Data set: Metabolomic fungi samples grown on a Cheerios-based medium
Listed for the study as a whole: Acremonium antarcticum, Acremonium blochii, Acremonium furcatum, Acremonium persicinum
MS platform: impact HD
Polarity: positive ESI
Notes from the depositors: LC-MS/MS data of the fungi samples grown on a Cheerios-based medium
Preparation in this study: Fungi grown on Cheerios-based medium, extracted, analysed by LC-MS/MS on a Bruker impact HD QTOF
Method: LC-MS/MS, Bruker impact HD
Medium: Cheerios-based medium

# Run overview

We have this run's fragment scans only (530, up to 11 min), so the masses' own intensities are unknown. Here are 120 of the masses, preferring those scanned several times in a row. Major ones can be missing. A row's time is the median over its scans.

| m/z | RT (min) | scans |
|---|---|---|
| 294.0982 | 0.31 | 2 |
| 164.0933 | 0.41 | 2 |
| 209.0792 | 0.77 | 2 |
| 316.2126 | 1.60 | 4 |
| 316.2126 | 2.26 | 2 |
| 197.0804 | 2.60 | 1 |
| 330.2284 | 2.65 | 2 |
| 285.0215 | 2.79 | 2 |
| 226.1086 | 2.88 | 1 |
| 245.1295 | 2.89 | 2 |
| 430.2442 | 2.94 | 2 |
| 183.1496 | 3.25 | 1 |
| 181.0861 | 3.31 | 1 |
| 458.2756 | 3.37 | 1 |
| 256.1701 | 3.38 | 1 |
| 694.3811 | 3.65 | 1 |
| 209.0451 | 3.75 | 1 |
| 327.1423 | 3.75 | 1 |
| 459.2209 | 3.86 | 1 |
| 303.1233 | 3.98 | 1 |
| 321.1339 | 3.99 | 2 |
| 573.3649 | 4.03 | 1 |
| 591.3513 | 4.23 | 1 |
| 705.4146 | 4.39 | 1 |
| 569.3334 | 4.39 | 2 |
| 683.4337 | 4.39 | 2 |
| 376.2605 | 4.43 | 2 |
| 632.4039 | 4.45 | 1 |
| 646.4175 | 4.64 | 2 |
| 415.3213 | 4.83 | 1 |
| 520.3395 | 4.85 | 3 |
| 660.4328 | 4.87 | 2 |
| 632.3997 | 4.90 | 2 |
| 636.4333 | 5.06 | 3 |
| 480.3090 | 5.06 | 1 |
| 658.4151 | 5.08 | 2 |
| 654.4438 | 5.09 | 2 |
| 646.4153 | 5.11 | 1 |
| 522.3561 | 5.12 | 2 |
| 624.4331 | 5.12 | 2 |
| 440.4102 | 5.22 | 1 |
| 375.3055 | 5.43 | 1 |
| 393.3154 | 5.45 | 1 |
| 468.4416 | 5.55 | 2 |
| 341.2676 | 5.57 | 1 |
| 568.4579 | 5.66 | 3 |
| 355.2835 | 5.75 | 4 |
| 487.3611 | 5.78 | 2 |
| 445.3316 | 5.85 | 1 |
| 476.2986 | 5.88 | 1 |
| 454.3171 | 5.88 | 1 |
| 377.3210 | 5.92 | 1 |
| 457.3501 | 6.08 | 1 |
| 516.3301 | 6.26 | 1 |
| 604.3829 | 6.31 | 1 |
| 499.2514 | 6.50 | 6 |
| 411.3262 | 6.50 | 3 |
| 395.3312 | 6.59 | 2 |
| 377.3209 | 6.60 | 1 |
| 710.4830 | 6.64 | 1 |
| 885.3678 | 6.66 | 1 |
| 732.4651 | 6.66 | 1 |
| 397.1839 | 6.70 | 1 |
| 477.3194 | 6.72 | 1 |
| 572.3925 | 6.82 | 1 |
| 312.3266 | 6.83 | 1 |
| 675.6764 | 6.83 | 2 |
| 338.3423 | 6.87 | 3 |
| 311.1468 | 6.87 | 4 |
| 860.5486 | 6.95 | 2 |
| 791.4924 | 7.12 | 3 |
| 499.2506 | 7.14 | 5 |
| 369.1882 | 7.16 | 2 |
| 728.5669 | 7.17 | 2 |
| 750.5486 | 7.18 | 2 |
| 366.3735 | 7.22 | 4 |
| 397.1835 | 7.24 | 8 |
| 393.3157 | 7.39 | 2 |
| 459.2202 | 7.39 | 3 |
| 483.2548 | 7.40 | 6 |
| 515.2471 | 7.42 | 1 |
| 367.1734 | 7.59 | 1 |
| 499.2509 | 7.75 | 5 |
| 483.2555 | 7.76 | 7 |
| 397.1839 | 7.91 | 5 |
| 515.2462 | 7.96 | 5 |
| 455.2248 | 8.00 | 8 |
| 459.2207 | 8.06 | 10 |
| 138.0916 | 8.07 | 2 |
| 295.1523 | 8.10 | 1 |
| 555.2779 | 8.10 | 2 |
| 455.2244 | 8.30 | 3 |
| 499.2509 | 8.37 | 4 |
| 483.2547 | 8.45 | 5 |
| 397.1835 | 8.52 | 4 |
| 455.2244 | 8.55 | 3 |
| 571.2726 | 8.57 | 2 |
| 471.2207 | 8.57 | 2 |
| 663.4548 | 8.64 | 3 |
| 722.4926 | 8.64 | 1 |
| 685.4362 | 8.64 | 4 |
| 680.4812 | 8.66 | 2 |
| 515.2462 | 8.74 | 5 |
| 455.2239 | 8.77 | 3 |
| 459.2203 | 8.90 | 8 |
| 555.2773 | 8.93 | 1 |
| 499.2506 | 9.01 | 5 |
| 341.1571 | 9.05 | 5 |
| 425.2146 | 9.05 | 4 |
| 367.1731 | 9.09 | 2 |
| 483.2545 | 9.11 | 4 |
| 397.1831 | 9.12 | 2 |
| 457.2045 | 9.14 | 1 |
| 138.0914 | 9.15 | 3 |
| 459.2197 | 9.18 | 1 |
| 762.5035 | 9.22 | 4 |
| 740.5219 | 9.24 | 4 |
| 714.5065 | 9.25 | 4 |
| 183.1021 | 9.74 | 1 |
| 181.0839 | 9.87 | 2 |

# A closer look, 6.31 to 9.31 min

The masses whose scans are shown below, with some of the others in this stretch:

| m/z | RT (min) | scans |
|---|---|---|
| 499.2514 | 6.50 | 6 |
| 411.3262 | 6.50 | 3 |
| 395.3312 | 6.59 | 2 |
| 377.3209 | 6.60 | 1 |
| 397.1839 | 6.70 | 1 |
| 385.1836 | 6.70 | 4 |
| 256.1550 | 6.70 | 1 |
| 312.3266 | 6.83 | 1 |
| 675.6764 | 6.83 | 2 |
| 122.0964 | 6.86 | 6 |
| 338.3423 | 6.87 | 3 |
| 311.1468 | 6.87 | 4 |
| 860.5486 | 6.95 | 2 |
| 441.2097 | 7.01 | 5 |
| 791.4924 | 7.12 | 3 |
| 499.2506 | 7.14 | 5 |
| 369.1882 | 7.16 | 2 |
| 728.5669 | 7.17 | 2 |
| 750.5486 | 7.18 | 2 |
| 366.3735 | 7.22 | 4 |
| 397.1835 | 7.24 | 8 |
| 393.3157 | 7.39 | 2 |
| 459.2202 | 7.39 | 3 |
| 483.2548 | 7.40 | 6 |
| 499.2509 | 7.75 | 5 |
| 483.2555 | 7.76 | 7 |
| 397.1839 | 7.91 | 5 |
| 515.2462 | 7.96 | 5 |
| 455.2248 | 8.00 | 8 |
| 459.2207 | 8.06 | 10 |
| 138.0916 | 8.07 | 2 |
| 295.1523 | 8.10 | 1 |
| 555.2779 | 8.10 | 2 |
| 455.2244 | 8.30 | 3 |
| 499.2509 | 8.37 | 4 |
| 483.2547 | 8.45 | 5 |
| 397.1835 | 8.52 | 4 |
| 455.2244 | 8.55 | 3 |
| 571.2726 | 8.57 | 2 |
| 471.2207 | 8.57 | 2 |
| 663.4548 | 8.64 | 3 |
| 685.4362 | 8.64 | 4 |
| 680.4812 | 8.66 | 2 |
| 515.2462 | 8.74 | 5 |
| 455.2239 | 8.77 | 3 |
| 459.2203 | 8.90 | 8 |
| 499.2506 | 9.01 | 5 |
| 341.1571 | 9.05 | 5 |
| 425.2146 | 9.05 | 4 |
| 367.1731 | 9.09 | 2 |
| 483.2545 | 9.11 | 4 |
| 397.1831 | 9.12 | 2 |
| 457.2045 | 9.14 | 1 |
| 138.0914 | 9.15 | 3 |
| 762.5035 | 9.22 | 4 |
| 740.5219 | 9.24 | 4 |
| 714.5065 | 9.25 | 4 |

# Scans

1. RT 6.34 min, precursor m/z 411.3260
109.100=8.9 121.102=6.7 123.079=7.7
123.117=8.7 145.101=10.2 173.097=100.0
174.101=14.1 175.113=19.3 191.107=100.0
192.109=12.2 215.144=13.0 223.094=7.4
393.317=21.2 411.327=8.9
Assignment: Ion formula C28H43O2+; adduct and structure open. (p = 1.00).
Peak formulas, by exact mass: 411.327 precursor; 393.317 C28H41O+ loss of H2O; 215.144 C15H19O+ loss of C13H24O; 191.107 C12H15O2+; 175.113 C12H15O+; 173.097 C12H13O+; 145.101 C11H13+; 123.117 C9H15+; 121.102 C9H13+; 109.100 C8H13+

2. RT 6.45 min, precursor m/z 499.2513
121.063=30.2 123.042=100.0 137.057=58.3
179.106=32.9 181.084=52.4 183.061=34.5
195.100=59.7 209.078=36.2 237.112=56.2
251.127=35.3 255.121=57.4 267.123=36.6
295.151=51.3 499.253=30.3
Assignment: Unassigned.

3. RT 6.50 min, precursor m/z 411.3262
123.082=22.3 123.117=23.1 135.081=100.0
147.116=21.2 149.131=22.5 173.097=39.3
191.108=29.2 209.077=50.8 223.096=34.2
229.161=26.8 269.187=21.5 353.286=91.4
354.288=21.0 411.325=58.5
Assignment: Ion formula C28H43O2+; adduct and structure open. This scan alone may not settle the call.

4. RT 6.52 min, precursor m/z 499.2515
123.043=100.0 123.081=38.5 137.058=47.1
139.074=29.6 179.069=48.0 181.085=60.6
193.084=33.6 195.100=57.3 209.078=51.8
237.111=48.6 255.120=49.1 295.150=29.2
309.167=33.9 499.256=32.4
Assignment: No confident match or formula.

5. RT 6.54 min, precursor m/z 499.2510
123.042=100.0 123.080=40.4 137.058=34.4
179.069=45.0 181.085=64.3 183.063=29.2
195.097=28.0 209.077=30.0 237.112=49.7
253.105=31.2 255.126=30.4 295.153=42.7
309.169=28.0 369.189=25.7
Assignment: No confident match or formula.

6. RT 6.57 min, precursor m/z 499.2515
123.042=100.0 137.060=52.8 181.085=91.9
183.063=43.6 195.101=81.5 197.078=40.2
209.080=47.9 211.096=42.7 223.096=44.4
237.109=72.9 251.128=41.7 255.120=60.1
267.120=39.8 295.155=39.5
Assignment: Candidate ion formulas, none certain: C23H40NaO10+, score 0.15.

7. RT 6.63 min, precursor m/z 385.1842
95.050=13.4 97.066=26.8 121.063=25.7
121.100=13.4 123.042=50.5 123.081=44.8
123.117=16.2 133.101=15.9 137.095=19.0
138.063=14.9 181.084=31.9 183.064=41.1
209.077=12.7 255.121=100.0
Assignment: Ion formula probably C19H29O8+. This scan alone may not settle the call.

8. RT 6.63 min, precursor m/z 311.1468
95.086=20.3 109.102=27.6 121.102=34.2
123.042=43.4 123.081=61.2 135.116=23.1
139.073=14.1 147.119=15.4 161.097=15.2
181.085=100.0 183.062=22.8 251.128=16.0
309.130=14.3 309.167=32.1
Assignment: Ion formula probably C14H24NaO6+. (p = 0.57).
Peak formulas, by exact mass: 251.128 C14H19O4+; 183.062 C7H12NaO4+ loss of C7H12O2; 181.085 C8H14NaO3+ loss of C6H10O3; 161.097 C11H13O+; 139.073 C6H12NaO2+ loss of C8H12O4; 135.116 C10H15+ loss of C4H9NaO6; 121.102 C9H13+ loss of C5H11NaO6; 109.102 C8H13+; 95.086 C7H11+

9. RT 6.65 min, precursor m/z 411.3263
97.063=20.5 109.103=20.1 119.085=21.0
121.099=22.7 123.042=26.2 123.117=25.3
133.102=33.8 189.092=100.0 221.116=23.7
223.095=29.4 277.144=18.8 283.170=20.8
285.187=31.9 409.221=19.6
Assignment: Ion formula probably C28H43O2+.

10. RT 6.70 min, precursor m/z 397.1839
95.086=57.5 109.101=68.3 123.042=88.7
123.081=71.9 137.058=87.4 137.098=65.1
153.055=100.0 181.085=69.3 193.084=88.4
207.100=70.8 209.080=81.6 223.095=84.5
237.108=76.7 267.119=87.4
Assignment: Ion C18H30NaO8+, likely [M+Na]+ of C18H30O8; structure open. This scan alone may not settle the call. (p = 0.83).
Peak formulas, by exact mass: 267.119 C12H20NaO5+ loss of C6H10O3; 223.095 C10H16NaO4+ loss of C8H14O4; 207.100 C10H16NaO3+ loss of C8H14O5; 193.084 C9H14NaO3+; 181.085 C10H13O3+; 153.055 C8H9O3+; 109.101 C8H13+; 95.086 C7H11+

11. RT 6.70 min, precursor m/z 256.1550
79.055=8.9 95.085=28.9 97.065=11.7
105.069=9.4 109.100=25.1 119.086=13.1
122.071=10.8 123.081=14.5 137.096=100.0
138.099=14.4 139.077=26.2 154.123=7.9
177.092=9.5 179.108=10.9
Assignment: Ion formula C13H22NO4+; adduct and structure open. (p = 0.97).
Peak formulas, by exact mass: 179.108 C11H15O2+ loss of C2H7NO2; 177.092 C11H13O2+; 154.123 C9H16NO+ loss of C4H6O3; 137.096 C9H13O+ loss of C4H9NO3; 119.086 C9H11+ loss of C4H11NO4; 109.100 C8H13+ loss of C5H9NO4; 97.065 C6H9O+ loss of C7H13NO3; 95.085 C7H11+ loss of C6H11NO4; 79.055 C6H7+ loss of C7H15NO4

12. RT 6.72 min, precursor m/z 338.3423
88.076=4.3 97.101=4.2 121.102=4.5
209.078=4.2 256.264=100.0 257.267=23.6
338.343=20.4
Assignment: Likely N-cyclohexylhexadecanamide, CCCCCCCCCCCCCCCC(=O)NC1CCCCC1 or a close isomer (C22H43NO, [M+H]+). (p = 0.72).
Peak formulas, by exact mass: 338.343 precursor; 256.264 C16H34NO+ loss of C6H10; 121.102 C9H13+; 97.101 C7H13+; 88.076 C4H10NO+

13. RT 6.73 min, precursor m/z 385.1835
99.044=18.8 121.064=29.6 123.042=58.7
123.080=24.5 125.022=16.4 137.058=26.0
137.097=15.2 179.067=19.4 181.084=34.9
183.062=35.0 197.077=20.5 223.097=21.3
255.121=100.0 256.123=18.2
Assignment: Ion formula probably C17H30NaO8+. (p = 0.60).
Peak formulas, by exact mass: 255.121 C11H20NaO5+ loss of C6H10O3; 183.062 C7H12NaO4+; 181.084 C8H14NaO3+; 137.097 C9H13O+; 125.022 C4H6NaO3+; 121.064 C8H9O+; 99.044 C5H7O2+

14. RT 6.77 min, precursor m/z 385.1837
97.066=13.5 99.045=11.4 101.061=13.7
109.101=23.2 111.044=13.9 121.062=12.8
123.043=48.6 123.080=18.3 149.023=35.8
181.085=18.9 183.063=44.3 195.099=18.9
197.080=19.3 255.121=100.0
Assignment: Fragments with one fitting formula: 109.101 C8H13+, 99.045 C5H7O2+, 97.066 C6H9O+. Candidate ion formulas, none certain: C17H30NaO8+, score 0.10.

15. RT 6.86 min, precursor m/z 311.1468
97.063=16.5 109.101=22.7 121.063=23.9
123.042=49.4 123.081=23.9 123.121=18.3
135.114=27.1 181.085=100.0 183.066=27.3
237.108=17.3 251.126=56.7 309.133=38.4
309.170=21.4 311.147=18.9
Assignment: Ion formula probably C14H24NaO6+. (p = 0.78).
Peak formulas, by exact mass: 311.147 precursor; 251.126 C12H20NaO4+ loss of C2H4O2; 183.066 C9H11O4+; 181.085 C8H14NaO3+ loss of C6H10O3; 121.063 C6H10NaO+ loss of C8H14O5; 109.101 C8H13+; 97.063 C4H10NaO+

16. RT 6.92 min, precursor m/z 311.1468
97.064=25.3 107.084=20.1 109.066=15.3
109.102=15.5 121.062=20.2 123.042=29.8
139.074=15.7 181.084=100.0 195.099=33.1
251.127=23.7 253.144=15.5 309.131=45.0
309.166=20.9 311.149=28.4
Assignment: Ion formula probably C14H24NaO6+. (p = 0.55).
Peak formulas, by exact mass: 311.149 precursor; 253.144 C14H21O4+; 251.127 C12H20NaO4+ loss of C2H4O2; 195.099 C9H16NaO3+ loss of C5H8O3; 181.084 C8H14NaO3+ loss of C6H10O3; 139.074 C6H12NaO2+ loss of C8H12O4; 121.062 C6H10NaO+ loss of C8H14O5; 109.102 C8H13+

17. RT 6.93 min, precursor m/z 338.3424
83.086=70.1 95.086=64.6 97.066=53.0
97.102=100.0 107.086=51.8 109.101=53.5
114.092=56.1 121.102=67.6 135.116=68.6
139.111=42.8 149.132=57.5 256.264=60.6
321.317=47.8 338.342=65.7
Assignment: Ion C22H44NO+, likely [M+H]+ of C22H43NO; structure open. (p = 0.95).
Peak formulas, by exact mass: 338.342 precursor; 321.317 C22H41O+ loss of NH3; 256.264 C16H34NO+ loss of C6H10; 149.132 C11H17+; 139.111 C9H15O+ loss of C13H29N; 135.116 C10H15+; 121.102 C9H13+; 114.092 C6H12NO+; 109.101 C8H13+; 107.086 C8H11+; 97.102 C7H13+; 97.066 C6H9O+; 95.086 C7H11+; 83.086 C6H11+

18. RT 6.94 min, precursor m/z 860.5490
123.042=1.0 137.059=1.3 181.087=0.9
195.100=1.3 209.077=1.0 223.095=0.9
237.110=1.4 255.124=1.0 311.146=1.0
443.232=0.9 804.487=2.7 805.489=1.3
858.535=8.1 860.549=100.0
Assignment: Neutral losses: C4H8 to 804.487.

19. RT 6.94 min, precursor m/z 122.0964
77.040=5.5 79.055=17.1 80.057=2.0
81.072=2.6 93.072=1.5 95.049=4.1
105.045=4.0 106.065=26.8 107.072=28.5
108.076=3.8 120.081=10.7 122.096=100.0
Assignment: Ion formula probably C8H12N+. This scan alone may not settle the call.

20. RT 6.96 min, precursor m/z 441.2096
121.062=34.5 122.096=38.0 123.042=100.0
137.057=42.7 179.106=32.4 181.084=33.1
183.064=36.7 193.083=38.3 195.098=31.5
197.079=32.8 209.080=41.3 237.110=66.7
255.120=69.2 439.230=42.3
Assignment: Ion C20H34NaO9+, likely [M+Na]+ of C20H34O9; structure open. This scan alone may not settle the call. (p = 0.73).
Peak formulas, by exact mass: 255.120 C11H20NaO5+ loss of C9H14O4; 197.079 C8H14NaO4+; 195.098 C9H16NaO3+; 193.083 C9H14NaO3+; 183.064 C7H12NaO4+; 181.084 C8H14NaO3+; 179.106 C9H16NaO2+; 121.062 C6H10NaO+

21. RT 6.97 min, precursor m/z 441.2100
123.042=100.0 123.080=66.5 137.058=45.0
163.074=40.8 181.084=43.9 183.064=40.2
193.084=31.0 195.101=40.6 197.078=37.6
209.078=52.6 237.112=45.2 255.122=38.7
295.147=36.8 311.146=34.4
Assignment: Ion C20H34NaO9+, likely [M+Na]+ of C20H34O9; structure open. This scan alone may not settle the call. (p = 0.80).
Peak formulas, by exact mass: 311.146 C14H24NaO6+ loss of C6H10O3; 197.078 C8H14NaO4+; 195.101 C9H16NaO3+; 193.084 C9H14NaO3+; 183.064 C7H12NaO4+; 181.084 C8H14NaO3+; 163.074 C8H12NaO2+

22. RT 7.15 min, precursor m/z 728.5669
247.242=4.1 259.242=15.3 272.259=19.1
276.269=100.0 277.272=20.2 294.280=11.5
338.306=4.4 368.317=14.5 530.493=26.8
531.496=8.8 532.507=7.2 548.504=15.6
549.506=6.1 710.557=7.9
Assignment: [M+H]+ of HexCer 35:2;O3, C41H77NO9. (p = 0.96).
Peak formulas, by exact mass: 710.557 C41H76NO8+ loss of H2O; 548.504 C35H66NO3+ loss of C6H12O6; 532.507 C35H66NO2+ loss of C6H12O7; 530.493 C35H64NO2+ loss of C6H14O7; 368.317 C22H42NO3+; 338.306 C21H40NO2+; 294.280 C19H36NO+; 276.269 C19H34N+; 272.259 C16H34NO2+; 259.242 C19H31+; 247.242 C18H31+

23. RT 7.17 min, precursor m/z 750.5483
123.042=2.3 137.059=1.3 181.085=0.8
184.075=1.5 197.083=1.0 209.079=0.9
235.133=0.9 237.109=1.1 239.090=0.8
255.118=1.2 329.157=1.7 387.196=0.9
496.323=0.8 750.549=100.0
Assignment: Elutes with scan 22, and together they fit one molecule, C41H77NO9, as [M+H]+ there and [M+Na]+ here. Without that clue: Precursor ion composition C43H77NO7P+; no structure assigned.
Peak formulas, by exact mass: 750.549 precursor; 496.323 C27H47NO5P+; 255.118 C20H15+; 235.133 C14H19O3+; 197.083 C13H11NO+•; 184.075 C12H10NO+; 181.085 C10H13O3+

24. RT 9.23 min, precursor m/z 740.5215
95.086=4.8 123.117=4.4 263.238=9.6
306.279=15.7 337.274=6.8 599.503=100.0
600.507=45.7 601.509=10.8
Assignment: [M+H]+ of PE 36:4, C41H74NO8P (rule-based lipid annotation).
Peak formulas, by exact mass: 599.503 C39H67O4+ loss of C2H8NO4P; 337.274 C21H37O3+; 306.279 C20H36NO+; 263.238 C18H31O+; 123.117 C9H15+; 95.086 C7H11+

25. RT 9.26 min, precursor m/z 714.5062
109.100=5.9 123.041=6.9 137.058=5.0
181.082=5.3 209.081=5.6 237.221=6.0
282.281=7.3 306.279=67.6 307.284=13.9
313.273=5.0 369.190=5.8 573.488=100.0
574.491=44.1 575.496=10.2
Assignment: PE 34:3, C39H72NO8P, [M+H]+; phosphatidylethanolamine by its class-specific fragments. Sum composition; the individual chains are not resolved.
Peak formulas, by exact mass: 573.488 C37H65O4+ loss of C2H8NO4P; 313.273 C19H37O3+; 306.279 C20H36NO+; 282.281 C18H36NO+; 237.221 C16H29O+

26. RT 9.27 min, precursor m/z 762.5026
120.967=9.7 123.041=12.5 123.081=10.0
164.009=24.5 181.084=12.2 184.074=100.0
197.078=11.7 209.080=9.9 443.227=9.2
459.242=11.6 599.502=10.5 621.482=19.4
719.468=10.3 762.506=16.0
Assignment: Elutes with scan 24, and together they fit one molecule, C41H74NO8P, as [M+H]+ there and [M+Na]+ here. So this ion is probably C41H74NNaO8P+.
Peak formulas, by exact mass: 762.506 precursor; 719.468 C39H69NaO8P+ loss of C2H5N; 621.482 C39H66NaO4+ loss of C2H8NO4P; 459.242 C22H38NO7P+•; 197.078 C8H14NaO4+; 181.084 C8H14NaO3+; 164.009 C2H8NNaO4P+

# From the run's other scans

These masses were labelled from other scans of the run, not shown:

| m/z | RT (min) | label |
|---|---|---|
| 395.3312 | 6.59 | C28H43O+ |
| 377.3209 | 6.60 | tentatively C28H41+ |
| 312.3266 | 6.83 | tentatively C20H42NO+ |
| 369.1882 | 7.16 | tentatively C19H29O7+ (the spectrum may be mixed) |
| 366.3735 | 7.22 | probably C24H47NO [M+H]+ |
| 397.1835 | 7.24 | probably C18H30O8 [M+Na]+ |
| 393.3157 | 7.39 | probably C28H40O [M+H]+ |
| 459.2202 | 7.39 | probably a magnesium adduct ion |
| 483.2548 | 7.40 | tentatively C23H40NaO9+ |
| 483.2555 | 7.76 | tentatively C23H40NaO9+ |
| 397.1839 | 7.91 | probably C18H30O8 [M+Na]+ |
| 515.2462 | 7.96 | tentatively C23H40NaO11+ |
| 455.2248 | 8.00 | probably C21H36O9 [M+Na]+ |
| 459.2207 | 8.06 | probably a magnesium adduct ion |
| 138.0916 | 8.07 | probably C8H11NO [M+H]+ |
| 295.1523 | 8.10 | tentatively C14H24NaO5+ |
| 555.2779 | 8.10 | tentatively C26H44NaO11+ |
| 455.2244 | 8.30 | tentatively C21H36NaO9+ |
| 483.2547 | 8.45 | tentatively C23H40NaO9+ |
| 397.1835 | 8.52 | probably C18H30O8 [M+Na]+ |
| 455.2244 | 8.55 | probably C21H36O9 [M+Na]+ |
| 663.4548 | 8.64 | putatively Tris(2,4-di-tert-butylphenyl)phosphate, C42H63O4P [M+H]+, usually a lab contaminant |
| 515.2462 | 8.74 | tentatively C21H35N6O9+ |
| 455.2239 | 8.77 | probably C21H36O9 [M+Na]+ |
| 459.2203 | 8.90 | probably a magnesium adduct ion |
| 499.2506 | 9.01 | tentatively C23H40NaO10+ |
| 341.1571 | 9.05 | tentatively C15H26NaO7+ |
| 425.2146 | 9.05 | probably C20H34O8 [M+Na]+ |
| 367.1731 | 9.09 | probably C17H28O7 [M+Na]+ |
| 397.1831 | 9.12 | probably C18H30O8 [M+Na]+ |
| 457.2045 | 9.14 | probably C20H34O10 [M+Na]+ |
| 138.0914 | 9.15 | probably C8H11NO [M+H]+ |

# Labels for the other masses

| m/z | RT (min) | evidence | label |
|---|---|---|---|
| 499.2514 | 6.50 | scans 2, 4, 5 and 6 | unassigned |
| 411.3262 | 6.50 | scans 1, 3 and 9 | C28H43O2+ |
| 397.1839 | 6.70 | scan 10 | probably C18H30O8 [M+Na]+ |
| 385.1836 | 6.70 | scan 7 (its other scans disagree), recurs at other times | tentatively C19H29O8+ (perhaps background, or a peak's tail) |
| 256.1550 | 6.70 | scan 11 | C13H22NO4+ |
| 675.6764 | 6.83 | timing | probably [2M+H]+ of the molecule that gives 338.3423 (likely N-cyclohexylhexadecanamide or an isomer), usually a lab contaminant |
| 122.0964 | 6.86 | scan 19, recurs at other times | tentatively C8H12N+ (perhaps background, or a peak's tail) |
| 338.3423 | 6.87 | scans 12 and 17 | likely N-cyclohexylhexadecanamide or an isomer, C22H43NO [M+H]+, usually a lab contaminant |
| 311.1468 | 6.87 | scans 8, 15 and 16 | tentatively C14H24NaO6+ |
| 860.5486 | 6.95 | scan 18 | unassigned |
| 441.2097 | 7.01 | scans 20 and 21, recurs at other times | probably C20H34O9 [M+Na]+ (perhaps background, or a peak's tail) |
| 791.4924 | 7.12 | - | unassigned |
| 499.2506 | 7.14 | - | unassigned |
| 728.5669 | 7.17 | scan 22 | HexCer 35:2;O3, C41H77NO9 [M+H]+ |
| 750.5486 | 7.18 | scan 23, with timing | C43H77NO7P+, though it may just be [M+Na]+ of the molecule that gives 728.5669 (HexCer 35:2;O3) |
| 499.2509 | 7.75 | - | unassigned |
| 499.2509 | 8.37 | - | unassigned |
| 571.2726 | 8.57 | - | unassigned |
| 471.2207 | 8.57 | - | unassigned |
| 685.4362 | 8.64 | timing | probably [M+Na]+ of the molecule that gives 663.4548 (putatively Tris(2,4-di-tert-butylphenyl)phosphate), usually a lab contaminant |
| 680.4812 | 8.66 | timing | probably [M+NH4]+ of the molecule that gives 663.4548 (putatively Tris(2,4-di-tert-butylphenyl)phosphate), usually a lab contaminant |
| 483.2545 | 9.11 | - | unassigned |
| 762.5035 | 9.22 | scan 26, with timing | probably [M+Na]+ of the molecule that gives 740.5219 (PE 36:4) |
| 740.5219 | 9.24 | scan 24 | PE 36:4, C41H74NO8P [M+H]+ |
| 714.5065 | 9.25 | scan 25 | PE 34:3, C39H72NO8P [M+H]+ |

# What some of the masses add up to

- At 6.87 min, 2 masses probably come from one molecule, likely N-cyclohexylhexadecanamide or an isomer (C22H43NO), usually a lab contaminant: 338.3423 [M+H]+ and 675.6764 [2M+H]+.
- At 8.64 min, 3 masses probably come from one molecule, putatively Tris(2,4-di-tert-butylphenyl)phosphate (C42H63O4P), usually a lab contaminant: 663.4548 [M+H]+, 685.4362 [M+Na]+ and 680.4812 [M+NH4]+.
- At 9.24 min, 2 masses probably come from one molecule, PE 36:4 (C41H74NO8P): 740.5219 [M+H]+ and 762.5035 [M+Na]+.